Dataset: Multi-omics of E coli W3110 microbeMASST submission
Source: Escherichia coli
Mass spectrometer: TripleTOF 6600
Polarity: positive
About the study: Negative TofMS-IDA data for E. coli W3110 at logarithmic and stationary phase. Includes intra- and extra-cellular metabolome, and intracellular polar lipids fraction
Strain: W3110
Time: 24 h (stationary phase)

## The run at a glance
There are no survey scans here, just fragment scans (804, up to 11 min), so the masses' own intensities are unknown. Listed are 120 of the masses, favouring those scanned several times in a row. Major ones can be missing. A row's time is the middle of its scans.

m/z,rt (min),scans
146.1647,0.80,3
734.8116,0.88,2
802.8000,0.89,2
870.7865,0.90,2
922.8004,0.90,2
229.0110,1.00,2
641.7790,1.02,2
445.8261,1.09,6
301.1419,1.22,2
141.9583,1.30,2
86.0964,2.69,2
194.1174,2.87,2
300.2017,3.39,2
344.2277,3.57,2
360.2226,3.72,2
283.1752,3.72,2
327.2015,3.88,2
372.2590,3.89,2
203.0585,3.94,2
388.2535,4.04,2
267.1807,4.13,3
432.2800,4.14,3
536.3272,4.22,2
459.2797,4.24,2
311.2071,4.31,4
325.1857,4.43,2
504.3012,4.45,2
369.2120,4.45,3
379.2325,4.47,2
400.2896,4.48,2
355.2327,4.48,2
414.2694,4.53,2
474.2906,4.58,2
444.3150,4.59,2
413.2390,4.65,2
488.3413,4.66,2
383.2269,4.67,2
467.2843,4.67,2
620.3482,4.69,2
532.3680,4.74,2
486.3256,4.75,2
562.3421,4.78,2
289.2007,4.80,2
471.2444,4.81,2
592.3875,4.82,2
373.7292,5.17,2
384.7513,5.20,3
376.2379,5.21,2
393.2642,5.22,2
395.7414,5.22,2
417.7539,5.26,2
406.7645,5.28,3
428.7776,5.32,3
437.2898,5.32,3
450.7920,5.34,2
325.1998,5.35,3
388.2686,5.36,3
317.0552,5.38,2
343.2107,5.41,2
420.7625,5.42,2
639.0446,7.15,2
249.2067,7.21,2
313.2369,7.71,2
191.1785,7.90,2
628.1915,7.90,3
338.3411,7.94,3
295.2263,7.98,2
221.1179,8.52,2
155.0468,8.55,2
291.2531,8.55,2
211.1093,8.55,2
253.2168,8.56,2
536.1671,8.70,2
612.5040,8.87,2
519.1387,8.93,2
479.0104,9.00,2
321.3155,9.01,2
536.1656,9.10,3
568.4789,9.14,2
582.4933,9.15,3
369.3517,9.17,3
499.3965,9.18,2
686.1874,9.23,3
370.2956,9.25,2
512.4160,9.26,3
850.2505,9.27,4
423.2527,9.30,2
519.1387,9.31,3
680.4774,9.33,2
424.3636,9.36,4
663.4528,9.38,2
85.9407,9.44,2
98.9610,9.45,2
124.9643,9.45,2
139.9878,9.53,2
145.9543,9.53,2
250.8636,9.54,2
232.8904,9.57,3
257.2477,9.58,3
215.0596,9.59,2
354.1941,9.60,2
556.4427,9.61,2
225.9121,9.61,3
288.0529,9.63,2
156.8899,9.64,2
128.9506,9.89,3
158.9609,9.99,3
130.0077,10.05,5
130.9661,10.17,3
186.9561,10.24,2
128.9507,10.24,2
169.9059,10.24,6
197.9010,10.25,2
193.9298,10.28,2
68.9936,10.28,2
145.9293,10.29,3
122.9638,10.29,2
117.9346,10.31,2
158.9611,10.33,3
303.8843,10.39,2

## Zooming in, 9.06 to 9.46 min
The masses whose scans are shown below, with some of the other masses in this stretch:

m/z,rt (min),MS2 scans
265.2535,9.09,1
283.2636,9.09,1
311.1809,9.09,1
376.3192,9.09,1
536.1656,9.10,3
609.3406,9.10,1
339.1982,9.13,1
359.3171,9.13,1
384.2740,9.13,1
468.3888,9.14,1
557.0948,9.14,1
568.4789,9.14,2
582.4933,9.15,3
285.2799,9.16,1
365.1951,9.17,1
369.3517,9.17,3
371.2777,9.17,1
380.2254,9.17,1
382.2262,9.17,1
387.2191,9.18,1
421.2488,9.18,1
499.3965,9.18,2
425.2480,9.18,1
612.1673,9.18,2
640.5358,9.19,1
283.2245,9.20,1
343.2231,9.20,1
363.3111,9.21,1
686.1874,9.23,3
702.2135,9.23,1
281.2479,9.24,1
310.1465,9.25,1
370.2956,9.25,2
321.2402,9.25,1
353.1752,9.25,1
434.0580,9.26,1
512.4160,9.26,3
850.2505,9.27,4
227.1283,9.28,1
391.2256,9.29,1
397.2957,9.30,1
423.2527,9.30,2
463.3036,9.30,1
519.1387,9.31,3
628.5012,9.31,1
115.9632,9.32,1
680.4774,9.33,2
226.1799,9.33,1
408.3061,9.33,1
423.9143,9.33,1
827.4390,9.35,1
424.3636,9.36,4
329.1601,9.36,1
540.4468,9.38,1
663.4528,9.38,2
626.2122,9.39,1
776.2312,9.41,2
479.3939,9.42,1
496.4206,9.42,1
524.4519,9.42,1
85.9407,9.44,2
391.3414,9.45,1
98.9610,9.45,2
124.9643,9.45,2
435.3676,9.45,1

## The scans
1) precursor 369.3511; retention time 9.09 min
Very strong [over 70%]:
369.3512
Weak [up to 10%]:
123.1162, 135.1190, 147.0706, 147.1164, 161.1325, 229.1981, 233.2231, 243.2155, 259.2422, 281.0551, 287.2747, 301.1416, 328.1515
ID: Composition C27H45+; not identified further.

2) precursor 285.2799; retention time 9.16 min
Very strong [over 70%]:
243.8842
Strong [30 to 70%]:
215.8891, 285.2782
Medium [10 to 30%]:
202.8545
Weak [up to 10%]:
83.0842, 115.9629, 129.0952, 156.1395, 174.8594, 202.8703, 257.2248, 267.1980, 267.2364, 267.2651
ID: Best ion formula, uncertain: C18H37O2+.

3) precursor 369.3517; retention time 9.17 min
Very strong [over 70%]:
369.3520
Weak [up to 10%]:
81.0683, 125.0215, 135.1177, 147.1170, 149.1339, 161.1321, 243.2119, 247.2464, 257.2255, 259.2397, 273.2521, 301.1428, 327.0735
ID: Composition C27H45+; not identified further.

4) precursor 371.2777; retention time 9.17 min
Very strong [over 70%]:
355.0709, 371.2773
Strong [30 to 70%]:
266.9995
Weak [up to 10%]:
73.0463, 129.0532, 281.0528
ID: Likely siloxane background ion.

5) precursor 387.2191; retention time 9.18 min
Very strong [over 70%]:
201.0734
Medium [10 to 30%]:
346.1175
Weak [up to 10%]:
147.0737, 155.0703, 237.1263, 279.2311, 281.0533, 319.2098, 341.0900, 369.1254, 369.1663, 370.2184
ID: Candidate ion formulas, none certain: C20H35O5S+ 0.17.

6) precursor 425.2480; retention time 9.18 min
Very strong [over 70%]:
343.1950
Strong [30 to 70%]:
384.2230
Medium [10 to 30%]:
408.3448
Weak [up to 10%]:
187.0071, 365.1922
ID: Candidate ion formulas, none certain: C18H37N2O9+ 0.10.

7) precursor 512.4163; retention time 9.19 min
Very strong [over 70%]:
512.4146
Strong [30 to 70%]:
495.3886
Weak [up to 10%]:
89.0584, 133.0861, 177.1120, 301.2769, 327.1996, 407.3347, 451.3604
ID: Tentatively Dodecylheptaglycol, CCCCCCCCCCCCOCCOCCOCCOCCOCCOCCOCCO or a related isomer (C26H54O8, [M+NH4]+). Class: Organooxygen compounds.
Annotated peaks: 512.4146 precursor | 495.3886 C26H55O8+ | 407.3347 C22H47O6+ | 327.1996 C14H31O8+ | 133.0861 C6H13O3+

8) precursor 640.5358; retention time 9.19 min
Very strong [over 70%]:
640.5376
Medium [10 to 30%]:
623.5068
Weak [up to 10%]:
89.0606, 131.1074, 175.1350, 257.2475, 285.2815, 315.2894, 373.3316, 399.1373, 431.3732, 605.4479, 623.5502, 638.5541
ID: Precursor loses NH3 to 623.5068. Small ions: 131.1074 C7H15O2+, 89.0606 C4H9O2+.

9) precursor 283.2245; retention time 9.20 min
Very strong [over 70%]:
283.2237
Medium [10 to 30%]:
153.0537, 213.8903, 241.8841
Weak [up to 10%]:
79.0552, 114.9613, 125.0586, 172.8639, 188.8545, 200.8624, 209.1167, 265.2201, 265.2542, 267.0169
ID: Small ions: 79.0552 C6H7+.

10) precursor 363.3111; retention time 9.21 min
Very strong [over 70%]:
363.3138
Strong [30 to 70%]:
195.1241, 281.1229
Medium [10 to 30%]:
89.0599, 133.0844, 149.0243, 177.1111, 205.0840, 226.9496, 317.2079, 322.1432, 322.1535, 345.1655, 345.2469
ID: Likely formula C20H42O5 ([M+H]+, ion C20H43O5+).

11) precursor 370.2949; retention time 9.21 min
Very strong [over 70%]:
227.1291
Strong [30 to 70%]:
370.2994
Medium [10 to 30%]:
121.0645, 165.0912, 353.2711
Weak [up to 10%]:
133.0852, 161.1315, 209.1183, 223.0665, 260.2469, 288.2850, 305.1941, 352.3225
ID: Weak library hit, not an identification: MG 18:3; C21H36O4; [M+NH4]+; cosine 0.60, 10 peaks. Candidate ion formulas, none certain: C21H40NO4+ 0.89. The first would be C21H36O4 as [M+NH4]+. Assuming C21H40NO4+: fragments: 227.1291 C12H19O4+, 165.0912 C10H13O2+, 121.0645 C8H9O+.

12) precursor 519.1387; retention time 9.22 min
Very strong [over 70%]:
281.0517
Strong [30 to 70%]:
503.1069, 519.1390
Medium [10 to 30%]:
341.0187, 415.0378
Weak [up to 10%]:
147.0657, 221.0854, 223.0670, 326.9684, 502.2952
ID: Likely siloxane background ion.

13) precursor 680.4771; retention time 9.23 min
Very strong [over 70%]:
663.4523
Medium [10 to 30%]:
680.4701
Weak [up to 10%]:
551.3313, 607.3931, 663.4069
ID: [M+NH4]+ of C42H63O4P, probably Tris(2,4-di-tert-butylphenyl)phosphate, CC(C)(C)c1ccc(OP(=O)(Oc2ccc(C(C)(C)C)cc2C(C)(C)C)Oc2ccc(C(C)(C)C)cc2C(C)(C)C)c(C(C)(C)C)c1. Class: Organic phosphoric acids and derivatives.
Annotated peaks: 663.4523 C42H64O4P+ | 607.3931 C38H56O4P+ | 551.3313 C34H48O4P+
Candidates for C42H63O4P [M+NH4]+, with the chance of each: 0.71 Tris(2,4-di-tert-butylphenyl)phosphate, CC(C)(C)c1ccc(OP(=O)(Oc2ccc(C(C)(C)C)cc2C(C)(C)C)Oc2ccc(C(C)(C)C)cc2C(C)(C)C)c(C(C)(C)C)c1 | 0.04 tris(3,5-ditert-butylphenyl) phosphate, CC(C)(C)c1cc(OP(=O)(Oc2cc(C(C)(C)C)cc(C(C)(C)C)c2)Oc2cc(C(C)(C)C)cc(C(C)(C)C)c2)cc(C(C)(C)C)c1 | 0.25 something else

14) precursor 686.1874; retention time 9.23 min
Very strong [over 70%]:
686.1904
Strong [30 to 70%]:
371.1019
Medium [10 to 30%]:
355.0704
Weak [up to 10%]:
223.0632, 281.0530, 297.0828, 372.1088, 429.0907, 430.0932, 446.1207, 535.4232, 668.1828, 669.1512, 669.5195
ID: Likely siloxane background ion.

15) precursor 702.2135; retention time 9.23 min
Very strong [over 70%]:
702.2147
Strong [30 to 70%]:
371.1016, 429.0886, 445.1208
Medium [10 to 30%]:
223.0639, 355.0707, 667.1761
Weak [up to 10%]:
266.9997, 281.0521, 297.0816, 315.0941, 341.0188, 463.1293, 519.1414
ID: Likely siloxane background ion.

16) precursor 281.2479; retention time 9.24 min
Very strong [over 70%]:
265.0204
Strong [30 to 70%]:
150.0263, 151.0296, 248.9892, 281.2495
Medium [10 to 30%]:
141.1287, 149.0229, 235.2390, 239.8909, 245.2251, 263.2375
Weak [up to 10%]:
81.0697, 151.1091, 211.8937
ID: Best ion formula, uncertain: C18H33O2+.

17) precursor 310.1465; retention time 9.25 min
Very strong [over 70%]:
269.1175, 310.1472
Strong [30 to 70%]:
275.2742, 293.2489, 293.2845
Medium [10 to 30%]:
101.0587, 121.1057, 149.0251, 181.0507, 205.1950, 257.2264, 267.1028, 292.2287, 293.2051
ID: Unassigned.

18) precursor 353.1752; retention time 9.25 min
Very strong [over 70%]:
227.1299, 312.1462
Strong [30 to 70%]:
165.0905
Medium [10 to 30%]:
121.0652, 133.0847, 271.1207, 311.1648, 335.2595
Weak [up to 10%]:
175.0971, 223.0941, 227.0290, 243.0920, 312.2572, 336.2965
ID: Precursor loses C2H2O to 311.1648. Small ions: 121.0652 C8H9O+.

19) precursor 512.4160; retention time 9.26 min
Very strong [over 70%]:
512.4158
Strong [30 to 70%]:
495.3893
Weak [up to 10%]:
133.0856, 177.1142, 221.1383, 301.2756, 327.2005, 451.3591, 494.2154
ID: Likely formula C26H54O8 ([M+NH4]+, ion C26H58NO8+). Class: Organooxygen compounds.
Annotated peaks: 512.4158 precursor | 495.3893 C26H55O8+ | 327.2005 C14H31O8+ | 133.0856 C6H13O3+
Candidates for C26H54O8 [M+NH4]+, with the chance of each: 0.47 Dodecylheptaglycol, CCCCCCCCCCCCOCCOCCOCCOCCOCCOCCOCCO | 0.53 something else

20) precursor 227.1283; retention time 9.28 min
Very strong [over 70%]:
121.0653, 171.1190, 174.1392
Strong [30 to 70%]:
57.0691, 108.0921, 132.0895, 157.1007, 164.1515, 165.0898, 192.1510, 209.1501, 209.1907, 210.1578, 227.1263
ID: Best ion formula, uncertain: C12H19O4+.

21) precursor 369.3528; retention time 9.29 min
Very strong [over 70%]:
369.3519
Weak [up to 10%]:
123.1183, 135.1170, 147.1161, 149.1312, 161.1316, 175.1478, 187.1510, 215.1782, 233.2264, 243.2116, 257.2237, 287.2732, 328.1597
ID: Composition C27H45+; not identified further. Class: Steroids and steroid derivatives.
Annotated peaks: 369.3519 precursor | 287.2732 C21H35+ | 243.2116 C18H27+ | 233.2264 C17H29+ | 215.1782 C16H23+ | 175.1478 C13H19+ | 161.1316 C12H17+ | 149.1312 C11H17+ | 147.1161 C11H15+ | 135.1170 C10H15+
Candidates, with the chance of each: 0.07 5-beta-cholestan-3-beta,6-beta-diol, CC(C)CCCC(C)C1CCC2C3CC(O)C4CC(O)CCC4(C)C3CCC12C as [M+H-2H2O]+ | 0.04 Cholesterol, CC(C)CCCC(C)C1CCC2C3CC=C4CC(O)CCC4(C)C3CCC12C as [M+H-H2O]+ | 0.04 CCCCCCC(C)C1CCC2C3CC=C4CC(O)CCC4(C)C3CCC12C as [M+H-H2O]+ | 0.85 something else

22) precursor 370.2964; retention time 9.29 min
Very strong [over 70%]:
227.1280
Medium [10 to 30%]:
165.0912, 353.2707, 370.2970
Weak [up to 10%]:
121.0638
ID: Likely formula C21H36O4 ([M+NH4]+, ion C21H40NO4+).
Annotated peaks: 370.2970 precursor | 353.2707 C21H37O4+ | 227.1280 C12H19O4+ | 165.0912 C10H13O2+ | 121.0638 C8H9O+
Candidates for C21H36O4 [M+NH4]+, with the chance of each: 0.43 CCCCCCC(C)(C)c1ccc(OCCOCCOCCO)cc1 | 0.03 2-[2-[2-(4-nonylphenoxy)ethoxy]ethoxy]ethanol, CCCCCCCCCc1ccc(OCCOCCOCCO)cc1 | 0.54 something else

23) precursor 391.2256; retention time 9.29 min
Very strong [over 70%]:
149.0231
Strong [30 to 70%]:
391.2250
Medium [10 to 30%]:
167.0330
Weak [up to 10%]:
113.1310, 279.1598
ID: Appears at about the same time as scan 22, and together they fit one molecule, C21H36O4, as [M+NH4]+ there and [M+K]+ here. From this scan alone: Best ion formula, uncertain: C24H32NaO3+. A better scan would help confirm this.
Annotated peaks: 391.2250 precursor | 149.0231 C8H5O3+

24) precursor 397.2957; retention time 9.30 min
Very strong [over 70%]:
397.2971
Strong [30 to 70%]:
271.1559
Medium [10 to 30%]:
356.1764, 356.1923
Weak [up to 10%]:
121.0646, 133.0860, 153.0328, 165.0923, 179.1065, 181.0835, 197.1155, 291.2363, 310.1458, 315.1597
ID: Best ion formula, uncertain: C23H41O5+.

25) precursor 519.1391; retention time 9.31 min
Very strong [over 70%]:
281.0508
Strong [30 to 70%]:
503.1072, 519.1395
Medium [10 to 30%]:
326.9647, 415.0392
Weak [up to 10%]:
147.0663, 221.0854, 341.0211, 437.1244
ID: Likely siloxane background ion.

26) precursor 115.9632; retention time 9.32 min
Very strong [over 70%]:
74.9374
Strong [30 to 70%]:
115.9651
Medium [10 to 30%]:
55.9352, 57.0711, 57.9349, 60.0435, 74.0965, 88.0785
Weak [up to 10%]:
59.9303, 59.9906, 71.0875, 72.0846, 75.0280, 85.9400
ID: Unassigned.

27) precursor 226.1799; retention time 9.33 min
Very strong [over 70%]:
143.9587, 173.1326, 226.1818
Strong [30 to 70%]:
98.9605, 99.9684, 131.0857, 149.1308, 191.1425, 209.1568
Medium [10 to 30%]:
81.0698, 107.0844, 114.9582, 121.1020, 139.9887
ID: Composition C13H24NO2+; not identified further.

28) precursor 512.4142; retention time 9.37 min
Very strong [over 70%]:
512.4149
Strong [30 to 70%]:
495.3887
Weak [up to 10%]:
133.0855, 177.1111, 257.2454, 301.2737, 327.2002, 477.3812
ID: Tentatively Dodecylheptaglycol, CCCCCCCCCCCCOCCOCCOCCOCCOCCOCCOCCO or a related isomer (C26H54O8, [M+NH4]+). Class: Organooxygen compounds.
Annotated peaks: 512.4149 precursor | 495.3887 C26H55O8+ | 327.2002 C14H31O8+ | 257.2454 C16H33O2+ | 177.1111 C8H17O4+ | 133.0855 C6H13O3+

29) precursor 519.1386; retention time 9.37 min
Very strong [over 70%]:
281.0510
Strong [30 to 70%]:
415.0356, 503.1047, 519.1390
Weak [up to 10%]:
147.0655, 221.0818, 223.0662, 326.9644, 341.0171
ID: Likely siloxane background ion.

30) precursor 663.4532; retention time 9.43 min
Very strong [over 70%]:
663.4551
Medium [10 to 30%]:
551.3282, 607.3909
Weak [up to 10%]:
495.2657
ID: Elutes with scan 13, and together they fit one molecule, C42H63O4P, as [M+NH4]+ there and [M+H]+ here. [M+H]+ of C42H63O4P, probably Tris(2,4-di-tert-butylphenyl)phosphate, CC(C)(C)c1ccc(OP(=O)(Oc2ccc(C(C)(C)C)cc2C(C)(C)C)Oc2ccc(C(C)(C)C)cc2C(C)(C)C)c(C(C)(C)C)c1. Class: Organic phosphoric acids and derivatives.
Annotated peaks: 663.4551 precursor | 607.3909 C38H56O4P+ | 551.3282 C34H48O4P+ | 495.2657 C30H40O4P+
Candidates for C42H63O4P [M+H]+, with the chance of each: 0.77 Tris(2,4-di-tert-butylphenyl)phosphate, CC(C)(C)c1ccc(OP(=O)(Oc2ccc(C(C)(C)C)cc2C(C)(C)C)Oc2ccc(C(C)(C)C)cc2C(C)(C)C)c(C(C)(C)C)c1 | 0.23 something else

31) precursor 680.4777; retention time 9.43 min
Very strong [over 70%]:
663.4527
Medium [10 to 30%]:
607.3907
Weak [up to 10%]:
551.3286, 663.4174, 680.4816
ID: [M+NH4]+ of C42H63O4P, probably Tris(2,4-di-tert-butylphenyl)phosphate, CC(C)(C)c1ccc(OP(=O)(Oc2ccc(C(C)(C)C)cc2C(C)(C)C)Oc2ccc(C(C)(C)C)cc2C(C)(C)C)c(C(C)(C)C)c1. Class: Organic phosphoric acids and derivatives.
Annotated peaks: 680.4816 precursor | 663.4527 C42H64O4P+ | 607.3907 C38H56O4P+
Candidates for C42H63O4P [M+NH4]+, with the chance of each: 0.81 Tris(2,4-di-tert-butylphenyl)phosphate, CC(C)(C)c1ccc(OP(=O)(Oc2ccc(C(C)(C)C)cc2C(C)(C)C)Oc2ccc(C(C)(C)C)cc2C(C)(C)C)c(C(C)(C)C)c1 | 0.19 something else

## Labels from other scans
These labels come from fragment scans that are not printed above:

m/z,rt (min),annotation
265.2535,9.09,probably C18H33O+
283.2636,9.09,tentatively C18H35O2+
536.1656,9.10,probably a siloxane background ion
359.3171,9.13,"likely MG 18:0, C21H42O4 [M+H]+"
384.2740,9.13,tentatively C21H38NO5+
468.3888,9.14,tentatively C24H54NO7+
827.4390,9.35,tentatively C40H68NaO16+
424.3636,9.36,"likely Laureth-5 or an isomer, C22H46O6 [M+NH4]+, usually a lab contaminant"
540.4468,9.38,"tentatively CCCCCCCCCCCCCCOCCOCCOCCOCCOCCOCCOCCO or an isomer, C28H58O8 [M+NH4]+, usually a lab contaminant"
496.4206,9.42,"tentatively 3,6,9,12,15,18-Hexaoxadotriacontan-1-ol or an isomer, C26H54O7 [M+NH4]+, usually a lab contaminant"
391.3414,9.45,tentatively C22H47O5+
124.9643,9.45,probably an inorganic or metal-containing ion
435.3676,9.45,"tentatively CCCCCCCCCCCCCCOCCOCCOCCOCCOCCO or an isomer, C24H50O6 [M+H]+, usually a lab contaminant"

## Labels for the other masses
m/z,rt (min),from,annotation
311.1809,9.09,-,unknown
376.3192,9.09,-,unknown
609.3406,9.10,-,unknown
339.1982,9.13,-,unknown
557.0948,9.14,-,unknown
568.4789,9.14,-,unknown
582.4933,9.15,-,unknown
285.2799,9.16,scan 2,tentatively C18H37O2+
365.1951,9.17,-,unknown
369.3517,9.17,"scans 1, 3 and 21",probably C27H45+
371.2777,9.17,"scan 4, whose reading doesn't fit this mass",unknown
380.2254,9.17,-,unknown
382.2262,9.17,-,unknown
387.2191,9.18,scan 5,unknown
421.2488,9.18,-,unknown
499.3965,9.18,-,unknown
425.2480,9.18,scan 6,unknown
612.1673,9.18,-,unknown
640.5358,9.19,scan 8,unknown
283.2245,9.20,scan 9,unknown
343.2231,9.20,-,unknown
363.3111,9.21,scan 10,probably C20H42O5 [M+H]+
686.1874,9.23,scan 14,probably a siloxane background ion
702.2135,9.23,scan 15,probably a siloxane background ion
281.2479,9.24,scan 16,tentatively C18H33O2+
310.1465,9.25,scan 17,unknown
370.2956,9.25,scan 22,probably C21H36O4 [M+NH4]+
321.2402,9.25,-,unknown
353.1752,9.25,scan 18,unknown
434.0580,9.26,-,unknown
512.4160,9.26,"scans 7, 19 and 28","tentatively Dodecylheptaglycol or an isomer, C26H54O8 [M+NH4]+, usually a lab contaminant"
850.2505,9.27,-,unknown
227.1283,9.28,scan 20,tentatively C12H19O4+
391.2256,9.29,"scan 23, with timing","tentatively C24H32NaO3+, though it may just be [M+K]+ of the molecule that gives 370.2956 (C21H36O4)"
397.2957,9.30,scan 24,tentatively C23H41O5+
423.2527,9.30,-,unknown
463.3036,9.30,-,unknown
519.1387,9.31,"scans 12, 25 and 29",probably a siloxane background ion
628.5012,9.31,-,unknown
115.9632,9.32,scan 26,unknown
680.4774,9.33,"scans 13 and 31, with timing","probably [M+NH4]+ of the molecule that gives 663.4528 (likely Tris(2,4-di-tert-butylphenyl)phosphate), usually a lab contaminant"
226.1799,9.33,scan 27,probably C13H24NO2+
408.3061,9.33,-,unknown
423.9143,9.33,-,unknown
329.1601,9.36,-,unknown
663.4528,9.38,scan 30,"likely Tris(2,4-di-tert-butylphenyl)phosphate, C42H63O4P [M+H]+, usually a lab contaminant"
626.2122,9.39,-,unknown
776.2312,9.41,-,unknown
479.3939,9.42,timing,"probably [M+H]+ of the molecule that gives 496.4206 (tentatively 3,6,9,12,15,18-Hexaoxadotriacontan-1-ol or an isomer), usually a lab contaminant"
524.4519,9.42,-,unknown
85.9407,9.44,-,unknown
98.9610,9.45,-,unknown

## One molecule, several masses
- At 9.38 min, 2 masses probably come from one molecule, likely Tris(2,4-di-tert-butylphenyl)phosphate (C42H63O4P), usually a lab contaminant: 663.4528 [M+H]+ and 680.4774 [M+NH4]+.
- At 9.42 min, 2 masses probably come from one molecule, tentatively 3,6,9,12,15,18-Hexaoxadotriacontan-1-ol or an isomer (C26H54O7), usually a lab contaminant: 496.4206 [M+NH4]+ and 479.3939 [M+H]+.